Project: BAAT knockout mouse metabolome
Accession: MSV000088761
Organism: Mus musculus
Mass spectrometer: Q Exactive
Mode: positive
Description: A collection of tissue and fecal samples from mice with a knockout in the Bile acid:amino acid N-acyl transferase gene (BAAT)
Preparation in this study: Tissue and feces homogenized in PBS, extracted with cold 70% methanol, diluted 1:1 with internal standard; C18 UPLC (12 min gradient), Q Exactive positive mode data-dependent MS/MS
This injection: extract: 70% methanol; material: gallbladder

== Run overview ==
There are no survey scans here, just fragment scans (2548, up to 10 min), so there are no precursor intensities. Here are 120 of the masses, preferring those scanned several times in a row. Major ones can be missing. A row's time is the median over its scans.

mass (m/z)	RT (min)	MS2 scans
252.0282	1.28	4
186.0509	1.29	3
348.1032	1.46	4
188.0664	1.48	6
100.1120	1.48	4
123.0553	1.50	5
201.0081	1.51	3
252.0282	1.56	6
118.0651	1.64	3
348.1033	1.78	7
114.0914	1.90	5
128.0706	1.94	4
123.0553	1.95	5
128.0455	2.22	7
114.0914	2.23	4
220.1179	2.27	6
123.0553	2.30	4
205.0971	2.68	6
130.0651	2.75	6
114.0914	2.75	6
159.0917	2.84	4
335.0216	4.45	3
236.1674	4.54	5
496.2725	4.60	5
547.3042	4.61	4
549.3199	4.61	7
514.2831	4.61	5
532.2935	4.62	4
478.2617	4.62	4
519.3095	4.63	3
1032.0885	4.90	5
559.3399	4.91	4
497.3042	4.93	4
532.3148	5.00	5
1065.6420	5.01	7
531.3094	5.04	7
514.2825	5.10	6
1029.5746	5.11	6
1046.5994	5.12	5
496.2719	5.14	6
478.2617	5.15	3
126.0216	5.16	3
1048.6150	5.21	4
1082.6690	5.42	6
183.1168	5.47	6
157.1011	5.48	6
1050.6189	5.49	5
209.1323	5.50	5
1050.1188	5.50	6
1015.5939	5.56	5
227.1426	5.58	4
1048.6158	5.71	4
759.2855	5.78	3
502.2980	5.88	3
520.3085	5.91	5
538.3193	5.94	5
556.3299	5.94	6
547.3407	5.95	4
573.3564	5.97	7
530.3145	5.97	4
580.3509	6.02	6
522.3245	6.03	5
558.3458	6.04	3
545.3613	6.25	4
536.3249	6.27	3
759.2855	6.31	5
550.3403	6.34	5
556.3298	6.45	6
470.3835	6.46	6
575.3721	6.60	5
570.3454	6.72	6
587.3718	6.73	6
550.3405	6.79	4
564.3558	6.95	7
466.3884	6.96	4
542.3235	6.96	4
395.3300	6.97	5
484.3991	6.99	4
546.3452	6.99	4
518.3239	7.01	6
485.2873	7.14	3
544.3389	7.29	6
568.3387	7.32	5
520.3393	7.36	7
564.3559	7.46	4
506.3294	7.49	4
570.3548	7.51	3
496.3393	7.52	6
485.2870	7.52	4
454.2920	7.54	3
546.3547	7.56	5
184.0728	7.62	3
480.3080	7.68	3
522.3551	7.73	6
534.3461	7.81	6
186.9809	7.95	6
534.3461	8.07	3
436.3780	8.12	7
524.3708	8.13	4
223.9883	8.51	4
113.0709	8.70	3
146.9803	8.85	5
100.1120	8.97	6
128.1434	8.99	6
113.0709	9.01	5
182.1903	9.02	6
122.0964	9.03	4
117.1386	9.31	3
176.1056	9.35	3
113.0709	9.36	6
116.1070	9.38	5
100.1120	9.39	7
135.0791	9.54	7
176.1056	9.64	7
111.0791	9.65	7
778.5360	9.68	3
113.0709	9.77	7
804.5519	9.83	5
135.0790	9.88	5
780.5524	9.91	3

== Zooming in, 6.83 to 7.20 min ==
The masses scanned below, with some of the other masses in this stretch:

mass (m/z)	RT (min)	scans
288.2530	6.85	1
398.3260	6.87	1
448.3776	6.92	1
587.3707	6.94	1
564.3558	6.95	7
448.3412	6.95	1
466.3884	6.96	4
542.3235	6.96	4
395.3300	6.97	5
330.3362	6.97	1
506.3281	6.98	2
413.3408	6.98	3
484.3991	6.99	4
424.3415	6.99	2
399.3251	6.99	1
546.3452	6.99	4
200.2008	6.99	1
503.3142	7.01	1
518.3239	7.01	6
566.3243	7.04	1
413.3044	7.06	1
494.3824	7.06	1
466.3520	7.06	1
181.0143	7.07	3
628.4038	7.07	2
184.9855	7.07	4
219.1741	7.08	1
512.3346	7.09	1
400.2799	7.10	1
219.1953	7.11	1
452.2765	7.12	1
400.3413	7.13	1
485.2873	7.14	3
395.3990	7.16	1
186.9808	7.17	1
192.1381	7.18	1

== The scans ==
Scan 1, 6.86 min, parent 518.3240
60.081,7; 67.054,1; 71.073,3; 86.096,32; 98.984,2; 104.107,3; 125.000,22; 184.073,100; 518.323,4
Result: LPC 18:3, C26H48NO7P, [M+H]+; lysophosphatidylcholine by its class-specific fragments.
Annotated peaks: 518.323: C26H49NO7P+ precursor; 184.073: C5H15NO4P+; 125.000: C2H6O4P+; 86.096: C5H12N+; 60.081: C3H10N+

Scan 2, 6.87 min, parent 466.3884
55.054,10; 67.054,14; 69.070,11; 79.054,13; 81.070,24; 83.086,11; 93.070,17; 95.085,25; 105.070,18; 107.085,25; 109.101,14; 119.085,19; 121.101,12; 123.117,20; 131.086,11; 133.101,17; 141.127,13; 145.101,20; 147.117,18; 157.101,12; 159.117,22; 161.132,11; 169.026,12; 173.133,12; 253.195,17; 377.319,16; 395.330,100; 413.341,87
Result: Level 3: related to the [M+NH4]+ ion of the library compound, CCC1C(O)C2C(CC(O)C3(C)C(C(C)CC(C)C(=O)O)CCC23)C2(C)CCC(O)CC12, with +CH2 -O (-1.9793 Da). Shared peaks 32, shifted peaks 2. Formula C28H48O4, [M+NH4]+. The link is tentative.
Annotated peaks: 413.341: C28H45O2+ (2 H2O + NH3 lost); 395.330: C28H43O+; 253.195: C19H25+; 173.133: C13H17+; 161.132: C12H17+; 159.117: C12H15+; 157.101: C12H13+; 147.117: C11H15+; 145.101: C11H13+; 133.101: C10H13+; 131.086: C10H11+; 123.117: C9H15+; 121.101: C9H13+; 119.085: C9H11+; 109.101: C8H13+; 107.085: C8H11+; 105.070: C8H9+; 95.085: C7H11+; 93.070: C7H9+; 83.086: C6H11+; 81.070: C6H9+; 79.054: C6H7+; 69.070: C5H9+; 67.054: C5H7+; 55.054: C4H7+

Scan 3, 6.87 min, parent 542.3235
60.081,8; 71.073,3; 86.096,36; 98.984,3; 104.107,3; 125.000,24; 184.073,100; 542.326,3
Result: Fragments are those of a lysophosphatidylcholine. Mass fits LPC 20:5, C28H48NO7P, as [M+H]+.
Annotated peaks: 542.326: C28H49NO7P+ precursor; 184.073: C5H15NO4P+; 125.000: C2H6O4P+; 86.096: C5H12N+; 60.081: C3H10N+

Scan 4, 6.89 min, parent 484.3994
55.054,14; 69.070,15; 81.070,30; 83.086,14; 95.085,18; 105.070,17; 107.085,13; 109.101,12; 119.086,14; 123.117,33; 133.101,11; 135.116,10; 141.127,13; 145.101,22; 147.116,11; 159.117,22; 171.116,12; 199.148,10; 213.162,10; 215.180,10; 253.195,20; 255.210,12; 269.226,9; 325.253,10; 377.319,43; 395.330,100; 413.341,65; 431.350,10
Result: The ion is C28H54NO5+. Confidence 1.00.
Annotated peaks: 431.350: C28H47O3+ (2 H2O + NH3 lost); 413.341: C28H45O2+; 395.330: C28H43O+; 255.210: C19H27+; 253.195: C19H25+; 199.148: C15H19+; 171.116: C13H15+; 159.117: C12H15+; 147.116: C11H15+; 145.101: C11H13+; 141.127: C9H17O+; 135.116: C10H15+; 133.101: C10H13+; 123.117: C9H15+; 119.086: C9H11+; 109.101: C8H13+; 107.085: C8H11+; 105.070: C8H9+; 95.085: C7H11+; 83.086: C6H11+; 81.070: C6H9+; 69.070: C5H9+; 55.054: C4H7+

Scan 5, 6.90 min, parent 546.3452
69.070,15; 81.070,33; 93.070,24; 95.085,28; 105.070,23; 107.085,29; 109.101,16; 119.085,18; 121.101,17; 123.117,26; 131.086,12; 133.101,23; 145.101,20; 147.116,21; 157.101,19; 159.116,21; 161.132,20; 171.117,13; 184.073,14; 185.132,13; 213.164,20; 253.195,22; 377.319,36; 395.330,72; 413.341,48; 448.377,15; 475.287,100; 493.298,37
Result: Ion C28H52NO7S+, likely [M+NH4]+ of C28H48O7S; structure open. Confidence 0.97.
Annotated peaks: 493.298: C28H45O5S+ (2 H2O + NH3 lost); 475.287: C28H43O4S+; 448.377: C28H50NO3+ (H2O4S lost); 253.195: C19H25+; 213.164: C16H21+; 185.132: C14H17+; 171.117: C13H15+; 161.132: C12H17+; 159.116: C12H15+; 157.101: C12H13+; 147.116: C11H15+; 145.101: C11H13+; 133.101: C10H13+; 131.086: C10H11+; 123.117: C9H15+; 121.101: C9H13+; 119.085: C9H11+; 109.101: C8H13+; 107.085: C8H11+; 105.070: C8H9+; 95.085: C7H11+; 93.070: C7H9+; 81.070: C6H9+; 69.070: C5H9+

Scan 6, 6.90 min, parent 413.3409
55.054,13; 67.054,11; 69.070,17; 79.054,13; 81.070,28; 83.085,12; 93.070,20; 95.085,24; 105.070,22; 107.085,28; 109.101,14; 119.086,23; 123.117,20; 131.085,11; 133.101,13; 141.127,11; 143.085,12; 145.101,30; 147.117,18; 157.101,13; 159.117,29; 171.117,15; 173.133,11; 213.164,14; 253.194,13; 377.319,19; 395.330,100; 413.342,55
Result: Comes out with scan 2, and together they fit one molecule, C28H48O4, as [M+NH4]+ there and [M+H-2H2O]+ here. So this ion is probably C28H45O2+.
Annotated peaks: 413.342: C28H45O2+ precursor; 395.330: C28H43O+ (H2O lost); 377.319: C28H41+ (2 H2O lost); 253.194: C19H25+; 213.164: C16H21+; 173.133: C13H17+; 171.117: C13H15+; 159.117: C12H15+; 157.101: C12H13+; 147.117: C11H15+; 145.101: C11H13+; 143.085: C11H11+; 141.127: C9H17O+; 133.101: C10H13+; 131.085: C10H11+; 123.117: C9H15+; 119.086: C9H11+; 109.101: C8H13+; 107.085: C8H11+; 105.070: C8H9+; 95.085: C7H11+; 93.070: C7H9+; 83.085: C6H11+; 81.070: C6H9+; 79.054: C6H7+; 69.070: C5H9+; 67.054: C5H7+; 55.054: C4H7+

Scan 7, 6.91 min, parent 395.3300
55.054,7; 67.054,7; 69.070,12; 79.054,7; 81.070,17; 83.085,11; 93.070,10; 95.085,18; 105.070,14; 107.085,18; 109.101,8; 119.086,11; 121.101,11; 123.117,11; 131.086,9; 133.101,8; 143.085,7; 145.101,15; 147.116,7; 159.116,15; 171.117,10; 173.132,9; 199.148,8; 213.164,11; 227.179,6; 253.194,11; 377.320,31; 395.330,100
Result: The ion is C28H43O+. Confidence 1.00.
Annotated peaks: 395.330: C28H43O+ precursor; 377.320: C28H41+ (H2O lost); 253.194: C19H25+; 227.179: C17H23+; 213.164: C16H21+; 199.148: C15H19+; 173.132: C13H17+; 171.117: C13H15+; 159.116: C12H15+; 147.116: C11H15+; 145.101: C11H13+; 143.085: C11H11+; 133.101: C10H13+; 131.086: C10H11+; 123.117: C9H15+; 121.101: C9H13+; 119.086: C9H11+; 109.101: C8H13+; 107.085: C8H11+; 105.070: C8H9+; 95.085: C7H11+; 93.070: C7H9+; 83.085: C6H11+; 81.070: C6H9+; 79.054: C6H7+; 69.070: C5H9+; 67.054: C5H7+; 55.054: C4H7+

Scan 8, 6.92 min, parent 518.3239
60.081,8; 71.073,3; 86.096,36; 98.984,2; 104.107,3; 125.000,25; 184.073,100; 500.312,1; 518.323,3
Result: Fragments are those of a lysophosphatidylcholine. Mass fits LPC 18:3, C26H48NO7P, as [M+H]+.
Annotated peaks: 518.323: C26H49NO7P+ precursor; 184.073: C5H15NO4P+; 125.000: C2H6O4P+; 86.096: C5H12N+; 60.081: C3H10N+

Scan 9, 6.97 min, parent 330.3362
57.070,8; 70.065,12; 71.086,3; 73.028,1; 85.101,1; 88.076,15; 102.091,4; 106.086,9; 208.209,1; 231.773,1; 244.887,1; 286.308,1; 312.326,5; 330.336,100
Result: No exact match. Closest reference: Lauryldiethanolamine, CCCCCCCCCCCCN(CCO)CCO ([M+H]+ 274.2741), shifted by +56.0626 (+C4H8). 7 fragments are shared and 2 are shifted. Formula C20H43NO2, [M+H]+. Most simply C4H8 more (longer chain), position undetermined.
Annotated peaks: 330.336: C20H44NO2+ precursor; 312.326: C20H42NO+ (H2O lost); 106.086: C4H12NO2+; 102.091: C5H12NO+; 88.076: C4H10NO+; 85.101: C6H13+; 71.086: C5H11+; 70.065: C4H8N+; 57.070: C4H9+

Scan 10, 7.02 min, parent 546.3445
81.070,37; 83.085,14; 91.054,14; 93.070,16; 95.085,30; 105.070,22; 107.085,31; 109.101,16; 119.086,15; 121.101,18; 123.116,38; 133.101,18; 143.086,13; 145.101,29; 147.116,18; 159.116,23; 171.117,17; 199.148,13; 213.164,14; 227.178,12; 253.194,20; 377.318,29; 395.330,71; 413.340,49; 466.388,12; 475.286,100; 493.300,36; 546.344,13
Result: Ion C28H52NO7S+, likely [M+NH4]+ of C28H48O7S; structure open. Confidence 0.97.
Annotated peaks: 546.344: C28H52NO7S+ precursor; 493.300: C28H45O5S+ (2 H2O + NH3 lost); 475.286: C28H43O4S+; 466.388: C28H52NO4+ (SO3 lost); 213.164: C16H21+; 199.148: C15H19+; 171.117: C13H15+; 159.116: C12H15+; 147.116: C11H15+; 145.101: C11H13+; 143.086: C11H11+; 133.101: C10H13+; 123.116: C9H15+; 121.101: C9H13+; 119.086: C9H11+; 109.101: C8H13+; 107.085: C8H11+; 105.070: C8H9+; 95.085: C7H11+; 93.070: C7H9+; 91.054: C7H7+; 83.085: C6H11+; 81.070: C6H9+

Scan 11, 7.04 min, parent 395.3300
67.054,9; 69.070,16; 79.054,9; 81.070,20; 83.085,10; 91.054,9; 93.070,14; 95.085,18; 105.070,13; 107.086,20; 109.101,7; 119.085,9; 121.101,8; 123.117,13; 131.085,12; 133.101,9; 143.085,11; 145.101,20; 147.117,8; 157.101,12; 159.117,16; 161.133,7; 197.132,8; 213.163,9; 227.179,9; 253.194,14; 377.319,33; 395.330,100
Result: The ion is C28H43O+. Confidence 1.00.
Annotated peaks: 395.330: C28H43O+ precursor; 377.319: C28H41+ (H2O lost); 253.194: C19H25+; 227.179: C17H23+; 213.163: C16H21+; 197.132: C15H17+; 161.133: C12H17+; 159.117: C12H15+; 157.101: C12H13+; 147.117: C11H15+; 145.101: C11H13+; 143.085: C11H11+; 133.101: C10H13+; 131.085: C10H11+; 123.117: C9H15+; 121.101: C9H13+; 119.085: C9H11+; 109.101: C8H13+; 107.086: C8H11+; 105.070: C8H9+; 95.085: C7H11+; 93.070: C7H9+; 91.054: C7H7+; 83.085: C6H11+; 81.070: C6H9+; 79.054: C6H7+; 69.070: C5H9+; 67.054: C5H7+

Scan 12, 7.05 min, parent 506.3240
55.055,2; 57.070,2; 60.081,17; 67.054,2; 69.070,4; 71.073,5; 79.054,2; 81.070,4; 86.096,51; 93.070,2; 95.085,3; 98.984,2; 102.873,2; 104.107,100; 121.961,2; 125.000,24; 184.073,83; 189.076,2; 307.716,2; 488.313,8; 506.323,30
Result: LPC 17:2, C25H48NO7P, [M+H]+; lysophosphatidylcholine by its class-specific fragments.
Annotated peaks: 506.323: C25H49NO7P+ precursor; 488.313: C25H47NO6P+ (H2O lost); 184.073: C5H15NO4P+; 125.000: C2H6O4P+; 104.107: C5H14NO+; 86.096: C5H12N+; 81.070: C6H9+; 60.081: C3H10N+

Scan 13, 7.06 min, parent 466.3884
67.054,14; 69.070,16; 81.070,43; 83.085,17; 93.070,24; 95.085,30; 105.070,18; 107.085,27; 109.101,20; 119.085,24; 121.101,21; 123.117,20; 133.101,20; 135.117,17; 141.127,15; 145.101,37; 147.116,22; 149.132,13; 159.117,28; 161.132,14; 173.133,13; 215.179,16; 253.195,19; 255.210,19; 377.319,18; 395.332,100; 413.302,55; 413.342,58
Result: The ion is C28H52NO4+. Confidence 1.00.
Annotated peaks: 413.342: C28H45O2+ (2 H2O + NH3 lost); 395.332: C28H43O+; 377.319: C28H41+; 255.210: C19H27+; 253.195: C19H25+; 215.179: C16H23+; 173.133: C13H17+; 161.132: C12H17+; 159.117: C12H15+; 149.132: C11H17+; 147.116: C11H15+; 145.101: C11H13+; 141.127: C9H17O+; 135.117: C10H15+; 133.101: C10H13+; 123.117: C9H15+; 121.101: C9H13+; 119.085: C9H11+; 109.101: C8H13+; 107.085: C8H11+; 105.070: C8H9+; 95.085: C7H11+; 93.070: C7H9+; 83.085: C6H11+; 81.070: C6H9+; 69.070: C5H9+; 67.054: C5H7+

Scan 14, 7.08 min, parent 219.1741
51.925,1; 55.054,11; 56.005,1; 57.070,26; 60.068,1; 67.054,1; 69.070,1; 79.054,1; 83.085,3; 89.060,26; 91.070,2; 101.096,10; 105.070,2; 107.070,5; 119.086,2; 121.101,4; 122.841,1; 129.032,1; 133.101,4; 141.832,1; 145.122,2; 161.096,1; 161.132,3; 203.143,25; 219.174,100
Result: The ion is C15H23O+. Confidence 1.00.
Annotated peaks: 219.174: C15H23O+ precursor; 203.143: C14H19O+ (CH4 lost); 161.132: C12H17+ (C3H6O lost); 161.096: C11H13O+ (C4H10 lost); 133.101: C10H13+ (C5H10O lost); 121.101: C9H13+ (C6H10O lost); 119.086: C9H11+; 105.070: C8H9+; 101.096: C6H13O+; 83.085: C6H11+; 79.054: C6H7+; 69.070: C5H9+; 67.054: C5H7+; 57.070: C4H9+; 55.054: C4H7+

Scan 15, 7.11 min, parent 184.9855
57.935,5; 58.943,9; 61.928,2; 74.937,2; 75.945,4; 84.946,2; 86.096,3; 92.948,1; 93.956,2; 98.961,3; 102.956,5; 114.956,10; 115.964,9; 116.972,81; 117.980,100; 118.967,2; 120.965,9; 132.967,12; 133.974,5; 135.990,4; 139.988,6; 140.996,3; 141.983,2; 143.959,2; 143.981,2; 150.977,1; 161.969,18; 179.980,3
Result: Likely inorganic or metal-containing ion. Confidence 0.80.

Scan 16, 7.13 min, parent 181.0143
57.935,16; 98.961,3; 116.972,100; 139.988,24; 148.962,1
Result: Likely inorganic or metal-containing ion. Confidence 0.80.

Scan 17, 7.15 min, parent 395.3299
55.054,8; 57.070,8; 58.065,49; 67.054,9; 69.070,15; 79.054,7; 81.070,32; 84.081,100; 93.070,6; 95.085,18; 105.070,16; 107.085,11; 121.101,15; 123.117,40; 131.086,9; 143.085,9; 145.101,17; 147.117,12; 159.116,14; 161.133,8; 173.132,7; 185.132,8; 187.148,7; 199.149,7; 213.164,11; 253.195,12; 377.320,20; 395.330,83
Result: Precursor loses H2O to 377.320. Low-mass fragments fit 173.132 C13H17+, 161.133 C12H17+, 159.116 C12H15+, 147.117 C11H15+, 145.101 C11H13+, 143.085 C11H11+, 131.086 C10H11+, 123.117 C9H15+, 121.101 C9H13+, 107.085 C8H11+, 105.070 C8H9+, 95.085 C7H11+, 93.070 C7H9+, 84.081 C5H10N+, 81.070 C6H9+, 79.054 C6H7+, 69.070 C5H9+, 67.054 C5H7+, 58.065 C3H8N+, 57.070 C4H9+, 55.054 C4H7+.

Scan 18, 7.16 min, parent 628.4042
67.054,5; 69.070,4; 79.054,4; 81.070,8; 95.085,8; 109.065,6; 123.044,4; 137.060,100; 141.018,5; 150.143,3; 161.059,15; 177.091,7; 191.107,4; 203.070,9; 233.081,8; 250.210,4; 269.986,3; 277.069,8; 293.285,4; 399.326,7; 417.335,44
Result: Tentative composition C33H58NO10+. Confidence 0.69.
Annotated peaks: 417.335: C27H45O3+; 399.326: C27H43O2+; 233.081: C13H13O4+; 203.070: C12H11O3+; 191.107: C12H15O2+; 177.091: C11H13O2+; 161.059: C10H9O2+; 141.018: C6H5O4+; 137.060: C8H9O2+; 123.044: C7H7O2+; 109.065: C7H9O+; 95.085: C7H11+; 81.070: C6H9+; 69.070: C5H9+; 67.054: C5H7+

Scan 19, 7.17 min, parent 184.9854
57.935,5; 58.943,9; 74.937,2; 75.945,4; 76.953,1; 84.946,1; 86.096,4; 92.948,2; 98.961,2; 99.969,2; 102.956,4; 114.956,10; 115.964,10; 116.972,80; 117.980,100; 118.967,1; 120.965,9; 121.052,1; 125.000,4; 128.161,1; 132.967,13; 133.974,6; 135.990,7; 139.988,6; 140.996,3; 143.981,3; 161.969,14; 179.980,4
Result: Likely inorganic or metal-containing ion. Confidence 0.80.

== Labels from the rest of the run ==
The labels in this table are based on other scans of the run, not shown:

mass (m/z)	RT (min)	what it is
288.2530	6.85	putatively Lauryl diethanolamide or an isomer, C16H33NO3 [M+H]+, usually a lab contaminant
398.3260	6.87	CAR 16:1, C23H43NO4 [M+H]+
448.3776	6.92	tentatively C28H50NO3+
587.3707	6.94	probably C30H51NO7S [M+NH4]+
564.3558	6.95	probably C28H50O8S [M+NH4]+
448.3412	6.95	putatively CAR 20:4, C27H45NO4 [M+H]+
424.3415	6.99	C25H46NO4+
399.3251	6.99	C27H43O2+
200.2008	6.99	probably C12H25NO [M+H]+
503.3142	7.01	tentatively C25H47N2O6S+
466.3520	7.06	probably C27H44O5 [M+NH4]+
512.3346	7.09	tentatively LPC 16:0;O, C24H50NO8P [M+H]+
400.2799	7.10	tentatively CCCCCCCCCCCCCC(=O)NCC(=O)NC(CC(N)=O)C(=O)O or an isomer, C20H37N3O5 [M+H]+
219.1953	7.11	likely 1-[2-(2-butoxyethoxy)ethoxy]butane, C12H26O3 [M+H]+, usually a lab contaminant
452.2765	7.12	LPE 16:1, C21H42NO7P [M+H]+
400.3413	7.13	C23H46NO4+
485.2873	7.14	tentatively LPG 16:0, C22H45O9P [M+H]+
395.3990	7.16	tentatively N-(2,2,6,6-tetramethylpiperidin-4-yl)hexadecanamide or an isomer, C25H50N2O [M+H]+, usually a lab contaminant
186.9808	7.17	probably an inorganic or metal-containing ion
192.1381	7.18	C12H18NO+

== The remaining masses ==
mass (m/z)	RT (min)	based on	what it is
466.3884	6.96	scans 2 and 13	probably C28H48O4 [M+NH4]+
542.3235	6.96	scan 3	LPC 20:5, C28H48NO7P [M+H]+
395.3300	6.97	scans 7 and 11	C28H43O+
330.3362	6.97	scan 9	probably C20H43NO2 [M+H]+
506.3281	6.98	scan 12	LPC 17:2, C25H48NO7P [M+H]+
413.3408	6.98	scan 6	C28H45O2+
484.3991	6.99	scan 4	C28H54NO5+
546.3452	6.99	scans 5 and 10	probably C28H48O7S [M+NH4]+
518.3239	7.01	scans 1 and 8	LPC 18:3, C26H48NO7P [M+H]+
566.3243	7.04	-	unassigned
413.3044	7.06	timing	probably [M+H-2H2O]+ of the molecule that gives 466.3520 (C27H44O5)
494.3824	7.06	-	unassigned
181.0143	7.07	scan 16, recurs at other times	probably an inorganic or metal-containing ion (perhaps background, or a peak's tail)
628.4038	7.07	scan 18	tentatively C33H58NO10+
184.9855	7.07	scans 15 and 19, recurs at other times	probably an inorganic or metal-containing ion (perhaps background, or a peak's tail)
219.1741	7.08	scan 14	C15H23O+

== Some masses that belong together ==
- At 7.06 min, 2 masses probably come from one molecule, C27H44O5: 466.3520 [M+NH4]+ and 413.3044 [M+H-2H2O]+.